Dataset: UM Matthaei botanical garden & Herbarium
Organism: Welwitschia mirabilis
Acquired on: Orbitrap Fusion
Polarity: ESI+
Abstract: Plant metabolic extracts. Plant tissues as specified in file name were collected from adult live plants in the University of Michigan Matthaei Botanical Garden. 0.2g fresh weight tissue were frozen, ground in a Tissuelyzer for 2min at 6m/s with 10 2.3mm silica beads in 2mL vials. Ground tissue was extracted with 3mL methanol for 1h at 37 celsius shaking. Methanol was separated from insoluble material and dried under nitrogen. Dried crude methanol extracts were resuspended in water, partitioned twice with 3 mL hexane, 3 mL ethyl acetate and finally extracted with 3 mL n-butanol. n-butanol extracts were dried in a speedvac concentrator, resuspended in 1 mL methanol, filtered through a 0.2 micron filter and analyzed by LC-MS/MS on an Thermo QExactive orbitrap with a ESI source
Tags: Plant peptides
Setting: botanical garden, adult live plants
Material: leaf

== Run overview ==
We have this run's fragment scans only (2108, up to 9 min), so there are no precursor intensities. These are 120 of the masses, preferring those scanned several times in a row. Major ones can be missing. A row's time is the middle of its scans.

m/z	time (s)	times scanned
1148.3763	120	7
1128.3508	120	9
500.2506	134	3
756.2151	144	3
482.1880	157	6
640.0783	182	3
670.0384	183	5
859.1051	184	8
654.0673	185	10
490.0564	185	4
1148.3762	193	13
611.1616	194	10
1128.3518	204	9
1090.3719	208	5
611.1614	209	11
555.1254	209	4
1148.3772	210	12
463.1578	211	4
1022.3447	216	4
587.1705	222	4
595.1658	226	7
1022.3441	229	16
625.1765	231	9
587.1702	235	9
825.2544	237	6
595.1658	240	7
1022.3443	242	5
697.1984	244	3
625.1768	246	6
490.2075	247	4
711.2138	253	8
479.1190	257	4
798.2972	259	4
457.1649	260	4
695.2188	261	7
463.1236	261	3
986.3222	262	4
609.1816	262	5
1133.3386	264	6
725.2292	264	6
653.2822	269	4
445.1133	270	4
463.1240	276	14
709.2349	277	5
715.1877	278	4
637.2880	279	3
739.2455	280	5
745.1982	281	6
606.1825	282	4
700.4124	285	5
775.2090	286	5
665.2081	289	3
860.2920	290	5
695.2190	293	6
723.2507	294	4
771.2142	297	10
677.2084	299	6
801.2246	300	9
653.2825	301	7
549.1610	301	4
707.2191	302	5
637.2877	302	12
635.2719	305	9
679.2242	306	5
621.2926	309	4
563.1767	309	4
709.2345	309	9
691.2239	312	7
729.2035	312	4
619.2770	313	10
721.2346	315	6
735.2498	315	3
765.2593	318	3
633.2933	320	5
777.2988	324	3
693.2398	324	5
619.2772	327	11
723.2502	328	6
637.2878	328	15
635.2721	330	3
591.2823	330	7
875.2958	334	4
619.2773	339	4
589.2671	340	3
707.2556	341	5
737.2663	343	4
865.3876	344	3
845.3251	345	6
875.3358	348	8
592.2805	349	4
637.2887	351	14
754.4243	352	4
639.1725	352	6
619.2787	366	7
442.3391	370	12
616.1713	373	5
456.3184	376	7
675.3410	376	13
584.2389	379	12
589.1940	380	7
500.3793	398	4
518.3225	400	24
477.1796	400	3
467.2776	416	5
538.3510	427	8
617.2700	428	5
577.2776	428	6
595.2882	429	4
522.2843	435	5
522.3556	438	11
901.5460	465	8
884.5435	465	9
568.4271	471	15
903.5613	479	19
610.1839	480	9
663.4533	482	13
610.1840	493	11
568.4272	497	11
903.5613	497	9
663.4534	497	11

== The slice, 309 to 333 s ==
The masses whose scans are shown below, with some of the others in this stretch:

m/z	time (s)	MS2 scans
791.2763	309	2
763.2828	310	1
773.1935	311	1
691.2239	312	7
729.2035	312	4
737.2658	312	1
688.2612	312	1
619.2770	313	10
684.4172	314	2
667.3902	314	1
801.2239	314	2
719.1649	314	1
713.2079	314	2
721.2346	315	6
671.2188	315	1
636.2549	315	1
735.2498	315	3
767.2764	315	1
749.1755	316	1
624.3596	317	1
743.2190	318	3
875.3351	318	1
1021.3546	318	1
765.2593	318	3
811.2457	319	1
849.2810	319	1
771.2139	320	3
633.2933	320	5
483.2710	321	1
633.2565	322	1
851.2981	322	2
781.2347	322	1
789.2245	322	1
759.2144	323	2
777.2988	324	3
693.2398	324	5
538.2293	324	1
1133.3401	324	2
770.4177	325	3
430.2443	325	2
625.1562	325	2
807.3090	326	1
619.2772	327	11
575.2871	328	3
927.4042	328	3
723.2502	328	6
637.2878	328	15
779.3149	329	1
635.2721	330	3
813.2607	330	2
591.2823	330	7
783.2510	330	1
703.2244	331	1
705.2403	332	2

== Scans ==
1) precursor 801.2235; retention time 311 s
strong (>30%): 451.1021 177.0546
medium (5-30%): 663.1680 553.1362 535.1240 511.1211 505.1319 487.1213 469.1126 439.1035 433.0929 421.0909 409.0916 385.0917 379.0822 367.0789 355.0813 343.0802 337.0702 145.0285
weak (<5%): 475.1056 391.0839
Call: [M+H]+ of C38H40O19; a weak lead is COc1cc(C=CC(=O)OC2C(c3c(O)c(C4OC(CO)C(O)C(O)C4O)c(O)c4c(=O)cc(-c5ccc(O)c(OC)c5)oc34)OC(CO)C(O)C2O)ccc1O or something close to it. Estimated probability 0.52. Class: Flavonoids.
Peak assignments:
  663.1680 C34H31O14+ (C4H10O5 lost)
  553.1362 C28H25O12+
  535.1240 C28H23O11+
  505.1319 C24H25O12+
  487.1213 C24H23O11+
  469.1126 C24H21O10+
  451.1021 C24H19O9+
  439.1035 C23H19O9+
  433.0929 C24H17O8+
  421.0909 C23H17O8+
  409.0916 C22H17O8+
  385.0917 C20H17O8+
  379.0822 C21H15O7+
  355.0813 C19H15O7+
  343.0802 C18H15O7+
  337.0702 C19H13O6+
  177.0546 C10H9O3+
  145.0285 C9H5O2+
Possible structures for C38H40O19 [M+H]+ (probability):
  COc1cc(C=CC(=O)OC2C(c3c(O)c(C4OC(CO)C(O)C(O)C4O)c(O)c4c(=O)cc(-c5ccc(O)c(OC)c5)oc34)OC(CO)C(O)C2O)ccc1O: 0.18
  COc1cc(C=CC(=O)OC2C(c3c(O)c(C4OC(CO)C(O)C(O)C4O)c4oc(-c5ccc(O)c(OC)c5)cc(=O)c4c3O)OC(CO)C(O)C2O)ccc1O: 0.14
  not listed: 0.68

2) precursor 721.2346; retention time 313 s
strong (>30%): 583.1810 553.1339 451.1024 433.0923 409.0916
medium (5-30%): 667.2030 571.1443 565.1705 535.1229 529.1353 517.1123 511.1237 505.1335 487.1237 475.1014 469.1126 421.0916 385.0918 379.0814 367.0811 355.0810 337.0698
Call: Likely formula C34H40O17 ([M+H]+, ion C34H41O17+). Estimated probability 0.99.
Peak assignments:
  667.2030 C34H35O14+ (3 H2O lost)
  583.1810 C30H31O12+ (C4H10O5 lost)
  571.1443 C28H27O13+ (C6H14O4 lost)
  529.1353 C26H25O12+ (C8H16O5 lost)
  511.1237 C26H23O11+
  505.1335 C24H25O12+
  487.1237 C24H23O11+
  469.1126 C24H21O10+
  451.1024 C24H19O9+
  421.0916 C23H17O8+
  409.0916 C22H17O8+
  385.0918 C20H17O8+
  379.0814 C21H15O7+
  367.0811 C20H15O7+
  355.0810 C19H15O7+
  337.0698 C19H13O6+

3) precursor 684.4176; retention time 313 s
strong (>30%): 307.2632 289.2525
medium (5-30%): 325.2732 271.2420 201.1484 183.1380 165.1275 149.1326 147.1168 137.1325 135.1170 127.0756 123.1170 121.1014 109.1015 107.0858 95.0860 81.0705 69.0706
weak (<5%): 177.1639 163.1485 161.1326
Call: Tentative composition C32H62NO14+. Estimated probability 0.59.
Peak assignments:
  325.2732 C20H37O3+
  307.2632 C20H35O2+
  289.2525 C20H33O+
  271.2420 C20H31+
  201.1484 C11H21O3+
  183.1380 C11H19O2+
  177.1639 C13H21+
  165.1275 C11H17O+
  163.1485 C12H19+
  161.1326 C12H17+
  149.1326 C11H17+
  147.1168 C11H15+
  137.1325 C10H17+
  135.1170 C10H15+
  127.0756 C7H11O2+
  123.1170 C9H15+
  121.1014 C9H13+
  109.1015 C8H13+
  107.0858 C8H11+
  95.0860 C7H11+
  81.0705 C6H9+
  69.0706 C5H9+

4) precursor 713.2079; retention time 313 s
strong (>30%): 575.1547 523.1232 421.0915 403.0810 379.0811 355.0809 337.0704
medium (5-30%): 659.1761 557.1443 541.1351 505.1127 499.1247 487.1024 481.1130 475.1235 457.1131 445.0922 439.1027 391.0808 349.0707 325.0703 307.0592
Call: Likely formula C33H38O16 ([M+Na]+, ion C33H38NaO16+). This ion alone may not settle the call. Estimated probability 0.90.
Peak assignments:
  557.1443 C31H25O10+
  505.1127 C25H22NaO10+
  499.1247 C25H23O11+
  487.1024 C25H20NaO9+
  445.0922 C23H18NaO8+
  349.0707 C20H13O6+

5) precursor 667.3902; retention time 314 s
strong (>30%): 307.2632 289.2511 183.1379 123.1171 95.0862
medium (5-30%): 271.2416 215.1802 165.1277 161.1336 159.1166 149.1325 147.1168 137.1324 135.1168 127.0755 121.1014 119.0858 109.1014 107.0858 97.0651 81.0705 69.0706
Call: Low-mass fragments fit 165.1277 C11H17O+, 159.1166 C12H15+, 149.1325 C11H17+, 147.1168 C11H15+, 137.1324 C10H17+, 135.1168 C10H15+, 127.0755 C7H11O2+, 123.1171 C9H15+, 121.1014 C9H13+, 119.0858 C9H11+, 109.1014 C8H13+, 107.0858 C8H11+, 97.0651 C6H9O+, 95.0862 C7H11+, 81.0705 C6H9+, 69.0706 C5H9+.

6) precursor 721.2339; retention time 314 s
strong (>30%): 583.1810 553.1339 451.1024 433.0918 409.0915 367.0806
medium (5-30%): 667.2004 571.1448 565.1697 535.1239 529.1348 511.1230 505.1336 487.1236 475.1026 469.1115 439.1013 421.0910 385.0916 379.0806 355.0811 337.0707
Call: Likely formula C34H40O17 ([M+H]+, ion C34H41O17+). Estimated probability 0.99.
Peak assignments:
  667.2004 C34H35O14+ (3 H2O lost)
  583.1810 C30H31O12+ (C4H10O5 lost)
  571.1448 C28H27O13+ (C6H14O4 lost)
  529.1348 C26H25O12+ (C8H16O5 lost)
  511.1230 C26H23O11+
  505.1336 C24H25O12+
  487.1236 C24H23O11+
  469.1115 C24H21O10+
  451.1024 C24H19O9+
  439.1013 C23H19O9+
  421.0910 C23H17O8+
  409.0915 C22H17O8+
  385.0916 C20H17O8+
  379.0806 C21H15O7+
  367.0806 C20H15O7+
  355.0811 C19H15O7+
  337.0707 C19H13O6+

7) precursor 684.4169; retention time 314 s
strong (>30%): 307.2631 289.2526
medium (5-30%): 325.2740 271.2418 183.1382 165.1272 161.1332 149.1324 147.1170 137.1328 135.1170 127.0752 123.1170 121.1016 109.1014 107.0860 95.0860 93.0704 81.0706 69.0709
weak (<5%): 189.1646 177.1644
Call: Tentative composition C32H62NO14+. Estimated probability 0.59.
Peak assignments:
  325.2740 C20H37O3+
  307.2631 C20H35O2+
  289.2526 C20H33O+
  271.2418 C20H31+
  183.1382 C11H19O2+
  177.1644 C13H21+
  165.1272 C11H17O+
  161.1332 C12H17+
  149.1324 C11H17+
  147.1170 C11H15+
  137.1328 C10H17+
  135.1170 C10H15+
  127.0752 C7H11O2+
  123.1170 C9H15+
  121.1016 C9H13+
  109.1014 C8H13+
  107.0860 C8H11+
  95.0860 C7H11+
  93.0704 C7H9+
  81.0706 C6H9+
  69.0709 C5H9+

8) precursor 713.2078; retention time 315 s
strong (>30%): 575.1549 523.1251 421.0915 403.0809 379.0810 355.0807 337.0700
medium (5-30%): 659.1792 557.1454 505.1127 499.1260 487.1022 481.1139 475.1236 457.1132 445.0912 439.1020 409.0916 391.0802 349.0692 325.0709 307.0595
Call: Likely formula C33H38O16 ([M+Na]+, ion C33H38NaO16+). This ion alone may not settle the call. Estimated probability 0.91.
Peak assignments:
  505.1127 C25H22NaO10+
  487.1022 C25H20NaO9+
  481.1139 C25H21O10+
  445.0912 C23H18NaO8+
  325.0709 C18H13O6+

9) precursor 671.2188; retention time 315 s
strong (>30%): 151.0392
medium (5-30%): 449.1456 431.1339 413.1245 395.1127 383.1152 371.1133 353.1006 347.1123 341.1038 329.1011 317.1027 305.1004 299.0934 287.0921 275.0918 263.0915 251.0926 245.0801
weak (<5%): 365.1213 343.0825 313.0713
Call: Tentative composition C30H39O17+. Estimated probability 0.82.
Peak assignments:
  449.1456 C22H25O10+
  431.1339 C22H23O9+
  413.1245 C22H21O8+
  371.1133 C20H19O7+
  353.1006 C20H17O6+
  347.1123 C18H19O7+
  343.0825 C18H15O7+
  341.1038 C19H17O6+
  329.1011 C18H17O6+
  317.1027 C17H17O6+
  313.0713 C17H13O6+
  287.0921 C16H15O5+
  275.0918 C15H15O5+
  263.0915 C14H15O5+
  251.0926 C13H15O5+
  245.0801 C14H13O4+
  151.0392 C8H7O3+

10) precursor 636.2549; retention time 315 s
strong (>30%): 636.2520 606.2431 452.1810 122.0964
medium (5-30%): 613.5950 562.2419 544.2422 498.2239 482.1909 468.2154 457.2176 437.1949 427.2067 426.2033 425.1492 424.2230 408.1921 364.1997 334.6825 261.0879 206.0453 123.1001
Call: Precursor loses CH2O to 606.2431. Low-mass fragments fit 122.0964 C8H12N+.

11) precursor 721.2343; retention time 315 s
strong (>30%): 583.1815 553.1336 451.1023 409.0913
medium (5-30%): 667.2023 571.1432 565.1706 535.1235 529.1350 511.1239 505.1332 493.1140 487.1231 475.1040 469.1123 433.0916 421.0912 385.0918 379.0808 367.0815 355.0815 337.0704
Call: Likely formula C34H40O17 ([M+H]+, ion C34H41O17+). Estimated probability 0.99.
Peak assignments:
  667.2023 C34H35O14+ (3 H2O lost)
  583.1815 C30H31O12+ (C4H10O5 lost)
  571.1432 C28H27O13+ (C6H14O4 lost)
  529.1350 C26H25O12+ (C8H16O5 lost)
  511.1239 C26H23O11+
  505.1332 C24H25O12+
  487.1231 C24H23O11+
  469.1123 C24H21O10+
  451.1023 C24H19O9+
  421.0912 C23H17O8+
  409.0913 C22H17O8+
  385.0918 C20H17O8+
  379.0808 C21H15O7+
  367.0815 C20H15O7+
  355.0815 C19H15O7+
  337.0704 C19H13O6+

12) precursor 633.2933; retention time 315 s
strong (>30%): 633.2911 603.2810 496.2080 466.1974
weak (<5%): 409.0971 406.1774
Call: Likely formula C33H44O12 ([M+H]+, ion C33H45O12+). A better scan would help confirm this. Estimated probability 0.86.
Peak assignments:
  633.2911 C33H45O12+ (precursor)
  603.2810 C32H43O11+ (CH2O lost)
  496.2080 C28H32O8+•
  466.1974 C27H30O7+•

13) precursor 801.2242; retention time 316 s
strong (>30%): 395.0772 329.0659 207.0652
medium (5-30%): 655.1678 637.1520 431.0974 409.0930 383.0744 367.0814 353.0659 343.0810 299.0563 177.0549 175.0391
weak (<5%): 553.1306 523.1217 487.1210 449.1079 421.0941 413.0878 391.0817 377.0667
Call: Likely formula C38H40O19 ([M+H]+, ion C38H41O19+). Estimated probability 0.95. Class: Flavonoids.
Peak assignments:
  655.1678 C32H31O15+ (C6H10O4 lost)
  449.1079 C21H21O11+
  431.0974 C21H19O10+
  413.0878 C21H17O9+
  409.0930 C22H17O8+
  395.0772 C21H15O8+
  367.0814 C20H15O7+
  353.0659 C19H13O7+
  343.0810 C18H15O7+
  329.0659 C17H13O7+
  299.0563 C16H11O6+
  207.0652 C11H11O4+
  177.0549 C10H9O3+
  175.0391 C10H7O3+

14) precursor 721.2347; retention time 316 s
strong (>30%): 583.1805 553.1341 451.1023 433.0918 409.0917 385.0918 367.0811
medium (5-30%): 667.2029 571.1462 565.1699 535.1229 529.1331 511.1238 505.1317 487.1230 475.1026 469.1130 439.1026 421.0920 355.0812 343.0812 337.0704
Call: Likely formula C34H40O17 ([M+H]+, ion C34H41O17+). Estimated probability 0.99.
Peak assignments:
  667.2029 C34H35O14+ (3 H2O lost)
  583.1805 C30H31O12+ (C4H10O5 lost)
  571.1462 C28H27O13+ (C6H14O4 lost)
  529.1331 C26H25O12+ (C8H16O5 lost)
  511.1238 C26H23O11+
  487.1230 C24H23O11+
  469.1130 C24H21O10+
  451.1023 C24H19O9+
  439.1026 C23H19O9+
  421.0920 C23H17O8+
  409.0917 C22H17O8+
  385.0918 C20H17O8+
  367.0811 C20H15O7+
  355.0812 C19H15O7+
  343.0812 C18H15O7+
  337.0704 C19H13O6+

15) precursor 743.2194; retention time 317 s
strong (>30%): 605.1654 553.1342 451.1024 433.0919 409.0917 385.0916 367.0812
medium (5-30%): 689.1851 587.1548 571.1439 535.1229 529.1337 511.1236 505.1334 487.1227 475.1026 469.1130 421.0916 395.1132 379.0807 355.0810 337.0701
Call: Comes out with scan 2, and the two masses fit one molecule, C34H40O17, as [M+H]+ there and [M+Na]+ here. Going by this scan only: Precursor loses 3 H2O to 689.1851. Ranked ion formulas (unconfirmed): C36H39O17+, score 0.81. The first would be C36H38O17 as [M+H]+. If C36H39O17+: peaks explained: 689.1851 C36H33O14+, 605.1654 C32H29O12+, 571.1439 C28H27O13+, 553.1342 C28H25O12+, 535.1229 C28H23O11+, 529.1337 C26H25O12+, 511.1236 C26H23O11+, 505.1334 C24H25O12+, 487.1227 C24H23O11+, 475.1026 C26H19O9+, 469.1130 C24H21O10+, 451.1024 C24H19O9+, 433.0919 C24H17O8+, 421.0916 C23H17O8+, 409.0917 C22H17O8+, 395.1132 C22H19O7+, 385.0916 C20H17O8+, 379.0807 C21H15O7+, 367.0812 C20H15O7+, 355.0810 C19H15O7+, 337.0701 C19H13O6+.

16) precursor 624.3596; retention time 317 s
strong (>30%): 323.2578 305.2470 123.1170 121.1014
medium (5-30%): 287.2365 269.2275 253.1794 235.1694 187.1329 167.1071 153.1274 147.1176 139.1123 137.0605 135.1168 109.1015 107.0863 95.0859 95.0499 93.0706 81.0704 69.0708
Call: Tentative composition C29H54NO13+. A better scan would help confirm this. Estimated probability 0.69.
Peak assignments:
  323.2578 C20H35O3+
  305.2470 C20H33O2+
  287.2365 C20H31O+
  269.2275 C20H29+
  253.1794 C15H25O3+
  235.1694 C15H23O2+
  187.1329 C10H19O3+
  167.1071 C10H15O2+
  153.1274 C10H17O+
  147.1176 C11H15+
  139.1123 C9H15O+
  137.0605 C8H9O2+
  135.1168 C10H15+
  123.1170 C9H15+
  121.1014 C9H13+
  109.1015 C8H13+
  107.0863 C8H11+
  95.0859 C7H11+
  95.0499 C6H7O+
  93.0706 C7H9+
  81.0704 C6H9+
  69.0708 C5H9+

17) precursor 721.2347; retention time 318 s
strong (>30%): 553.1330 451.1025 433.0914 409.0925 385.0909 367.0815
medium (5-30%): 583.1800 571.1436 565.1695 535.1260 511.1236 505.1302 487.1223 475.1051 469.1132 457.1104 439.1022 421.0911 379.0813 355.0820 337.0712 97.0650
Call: Likely formula C34H40O17 ([M+H]+, ion C34H41O17+). Estimated probability 0.99.
Peak assignments:
  583.1800 C30H31O12+ (C4H10O5 lost)
  571.1436 C28H27O13+ (C6H14O4 lost)
  511.1236 C26H23O11+
  487.1223 C24H23O11+
  469.1132 C24H21O10+
  451.1025 C24H19O9+
  439.1022 C23H19O9+
  421.0911 C23H17O8+
  409.0925 C22H17O8+
  385.0909 C20H17O8+
  379.0813 C21H15O7+
  367.0815 C20H15O7+
  355.0820 C19H15O7+
  337.0712 C19H13O6+
  97.0650 C6H9O+

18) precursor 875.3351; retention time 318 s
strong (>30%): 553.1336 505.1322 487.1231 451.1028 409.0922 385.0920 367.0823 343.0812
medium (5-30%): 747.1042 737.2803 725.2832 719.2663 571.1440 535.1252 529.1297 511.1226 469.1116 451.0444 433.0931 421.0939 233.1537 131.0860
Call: Tentative composition C42H52N4NaO15+. This ion alone may not settle the call. Estimated probability 0.69.
Peak assignments:
  233.1537 C15H21O2+
  131.0860 C10H11+

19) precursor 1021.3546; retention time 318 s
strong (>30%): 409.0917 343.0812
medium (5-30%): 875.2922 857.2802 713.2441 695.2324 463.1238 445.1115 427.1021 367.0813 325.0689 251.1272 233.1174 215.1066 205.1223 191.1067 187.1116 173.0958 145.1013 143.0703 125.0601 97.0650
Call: Tentative composition C48H61O24+. Estimated probability 0.60.
Peak assignments:
  713.2441 C36H41O15+
  695.2324 C36H39O14+
  463.1238 C22H23O11+
  445.1115 C22H21O10+
  427.1021 C22H19O9+
  409.0917 C22H17O8+
  367.0813 C20H15O7+
  343.0812 C18H15O7+
  251.1272 C14H19O4+
  233.1174 C14H17O3+
  215.1066 C14H15O2+
  205.1223 C13H17O2+
  191.1067 C12H15O2+
  187.1116 C13H15O+
  173.0958 C12H13O+
  145.1013 C11H13+
  143.0703 C7H11O3+
  125.0601 C7H9O2+
  97.0650 C6H9O+

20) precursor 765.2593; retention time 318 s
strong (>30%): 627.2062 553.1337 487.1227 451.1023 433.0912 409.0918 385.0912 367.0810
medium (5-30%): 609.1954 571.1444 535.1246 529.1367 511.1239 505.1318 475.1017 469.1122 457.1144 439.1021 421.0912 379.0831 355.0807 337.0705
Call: Likely formula C36H44O18 ([M+H]+, ion C36H45O18+). Estimated probability 0.87.
Peak assignments:
  627.2062 C32H35O13+ (C4H10O5 lost)
  571.1444 C28H27O13+ (C8H18O5 lost)
  529.1367 C26H25O12+
  511.1239 C26H23O11+
  505.1318 C24H25O12+
  487.1227 C24H23O11+
  469.1122 C24H21O10+
  457.1144 C23H21O10+
  451.1023 C24H19O9+
  439.1021 C23H19O9+
  421.0912 C23H17O8+
  409.0918 C22H17O8+
  385.0912 C20H17O8+
  379.0831 C21H15O7+
  367.0810 C20H15O7+
  355.0807 C19H15O7+
  337.0705 C19H13O6+

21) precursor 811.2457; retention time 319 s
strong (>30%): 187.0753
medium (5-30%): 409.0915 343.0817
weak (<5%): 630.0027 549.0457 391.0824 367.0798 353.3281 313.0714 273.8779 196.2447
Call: Tentative composition C40H43O18+. This ion alone may not settle the call. Estimated probability 0.51.
Peak assignments:
  409.0915 C22H17O8+
  367.0798 C20H15O7+
  343.0817 C18H15O7+
  187.0753 C12H11O2+

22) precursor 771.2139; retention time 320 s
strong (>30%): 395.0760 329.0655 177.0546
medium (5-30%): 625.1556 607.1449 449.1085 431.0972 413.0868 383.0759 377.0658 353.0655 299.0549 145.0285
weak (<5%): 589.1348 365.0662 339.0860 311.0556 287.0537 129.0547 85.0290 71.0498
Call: Ion formula C37H39O18+; adduct and structure open. Estimated probability 1.00. Class: Flavonoids.
Peak assignments:
  625.1556 C31H29O14+ (C6H10O4 lost)
  607.1449 C31H27O13+ (C6H12O5 lost)
  449.1085 C21H21O11+
  431.0972 C21H19O10+
  413.0868 C21H17O9+
  395.0760 C21H15O8+
  383.0759 C20H15O8+
  377.0658 C21H13O7+
  353.0655 C19H13O7+
  329.0655 C17H13O7+
  299.0549 C16H11O6+
  177.0546 C10H9O3+
  145.0285 C9H5O2+
  85.0290 C4H5O2+

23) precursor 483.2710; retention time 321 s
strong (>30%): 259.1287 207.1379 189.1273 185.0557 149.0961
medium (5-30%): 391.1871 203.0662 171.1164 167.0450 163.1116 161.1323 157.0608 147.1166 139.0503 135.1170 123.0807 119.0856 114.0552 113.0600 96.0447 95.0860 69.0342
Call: Low-mass fragments fit 171.1164 C13H15+, 161.1323 C12H17+, 157.0608 C6H9N2O3+, 147.1166 C11H15+, 139.0503 C6H7N2O2+, 135.1170 C10H15+, 123.0807 C8H11O+, 119.0856 C9H11+, 114.0552 C5H8NO2+, 113.0600 C6H9O2+, 96.0447 C5H6NO+, 95.0860 C7H11+, 69.0342 C4H5O+. Ranked ion formulas (unconfirmed): C24H39N2O8+, score 0.44.

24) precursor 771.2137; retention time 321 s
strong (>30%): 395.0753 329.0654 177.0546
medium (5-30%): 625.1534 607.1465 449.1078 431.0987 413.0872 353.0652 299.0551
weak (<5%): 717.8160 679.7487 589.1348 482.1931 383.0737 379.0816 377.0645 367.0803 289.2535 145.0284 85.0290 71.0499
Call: Ion formula C37H39O18+; adduct and structure open. Estimated probability 1.00. Class: Flavonoids.
Peak assignments:
  625.1534 C31H29O14+ (C6H10O4 lost)
  607.1465 C31H27O13+ (C6H12O5 lost)
  449.1078 C21H21O11+
  431.0987 C21H19O10+
  413.0872 C21H17O9+
  395.0753 C21H15O8+
  377.0645 C21H13O7+
  353.0652 C19H13O7+
  329.0654 C17H13O7+
  299.0551 C16H11O6+
  177.0546 C10H9O3+
  145.0284 C9H5O2+

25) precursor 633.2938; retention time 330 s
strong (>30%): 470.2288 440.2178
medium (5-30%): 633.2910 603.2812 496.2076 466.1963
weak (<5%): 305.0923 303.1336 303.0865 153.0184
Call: Likely formula C33H44O12 ([M+H]+, ion C33H45O12+). A better scan would help confirm this. Estimated probability 0.76.
Peak assignments:
  633.2910 C33H45O12+ (precursor)
  603.2812 C32H43O11+ (CH2O lost)
  496.2076 C28H32O8+•
  470.2288 C27H34O7+•
  440.2178 C26H32O6+•
  303.0865 C16H15O6+

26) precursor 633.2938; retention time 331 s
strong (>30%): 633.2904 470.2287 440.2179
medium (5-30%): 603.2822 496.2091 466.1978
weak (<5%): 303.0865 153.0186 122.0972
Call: Precursor loses CH2O to 603.2822. Ranked ion formulas (unconfirmed): C33H45O12+, score 0.16.

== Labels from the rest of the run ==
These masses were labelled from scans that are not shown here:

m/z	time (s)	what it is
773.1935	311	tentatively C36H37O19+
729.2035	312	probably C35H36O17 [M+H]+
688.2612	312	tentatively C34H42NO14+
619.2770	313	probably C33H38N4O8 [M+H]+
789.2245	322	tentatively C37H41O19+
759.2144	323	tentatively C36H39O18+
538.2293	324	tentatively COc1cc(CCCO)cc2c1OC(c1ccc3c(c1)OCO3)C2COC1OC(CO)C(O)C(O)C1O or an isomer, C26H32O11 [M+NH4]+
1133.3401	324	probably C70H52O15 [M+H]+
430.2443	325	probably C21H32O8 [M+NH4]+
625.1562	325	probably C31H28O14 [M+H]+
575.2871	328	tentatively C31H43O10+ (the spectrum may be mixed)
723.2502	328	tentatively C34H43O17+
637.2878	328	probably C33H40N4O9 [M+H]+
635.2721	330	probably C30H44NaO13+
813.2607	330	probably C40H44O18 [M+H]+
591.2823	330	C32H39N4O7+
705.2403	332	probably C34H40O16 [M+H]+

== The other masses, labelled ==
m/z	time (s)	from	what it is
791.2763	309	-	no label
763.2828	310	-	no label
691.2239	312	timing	probably [M+H]+ of the molecule that gives 713.2079 (C33H38O16)
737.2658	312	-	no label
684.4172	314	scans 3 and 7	tentatively C32H62NO14+
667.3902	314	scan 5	no label
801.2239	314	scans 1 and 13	tentatively COc1cc(C=CC(=O)OC2C(c3c(O)c(C4OC(CO)C(O)C(O)C4O)c(O)c4c(=O)cc(-c5ccc(O)c(OC)c5)oc34)OC(CO)C(O)C2O)ccc1O or an isomer, C38H40O19 [M+H]+
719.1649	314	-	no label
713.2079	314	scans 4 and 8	probably C33H38O16 [M+Na]+
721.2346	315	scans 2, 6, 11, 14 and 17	probably C34H40O17 [M+H]+
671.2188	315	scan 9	tentatively C30H39O17+
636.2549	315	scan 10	no label
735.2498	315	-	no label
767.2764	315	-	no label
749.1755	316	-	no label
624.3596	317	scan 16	tentatively C29H54NO13+
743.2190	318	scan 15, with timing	probably [M+Na]+ of the molecule that gives 721.2346 (C34H40O17)
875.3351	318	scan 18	tentatively C42H52N4NaO15+
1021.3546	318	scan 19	tentatively C48H61O24+
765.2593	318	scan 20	probably C36H44O18 [M+H]+
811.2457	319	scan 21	tentatively C40H43O18+
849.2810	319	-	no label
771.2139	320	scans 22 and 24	C37H39O18+
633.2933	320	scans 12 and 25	probably C33H44O12 [M+H]+
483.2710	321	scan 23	no label
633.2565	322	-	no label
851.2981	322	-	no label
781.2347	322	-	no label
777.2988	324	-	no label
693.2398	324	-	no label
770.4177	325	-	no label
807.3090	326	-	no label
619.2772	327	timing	probably [M+H-H2O]+ of the molecule that gives 637.2878 (C33H40N4O9)
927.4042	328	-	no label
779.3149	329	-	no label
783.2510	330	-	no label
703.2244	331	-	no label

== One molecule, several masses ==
- At 314 s, 2 masses probably come from one molecule, C33H38O16: 713.2079 [M+Na]+ and 691.2239 [M+H]+.
- At 315 s, 2 masses probably come from one molecule, C34H40O17: 721.2346 [M+H]+ and 743.2190 [M+Na]+.
- At 328 s, 2 masses probably come from one molecule, C33H40N4O9: 637.2878 [M+H]+ and 619.2772 [M+H-H2O]+.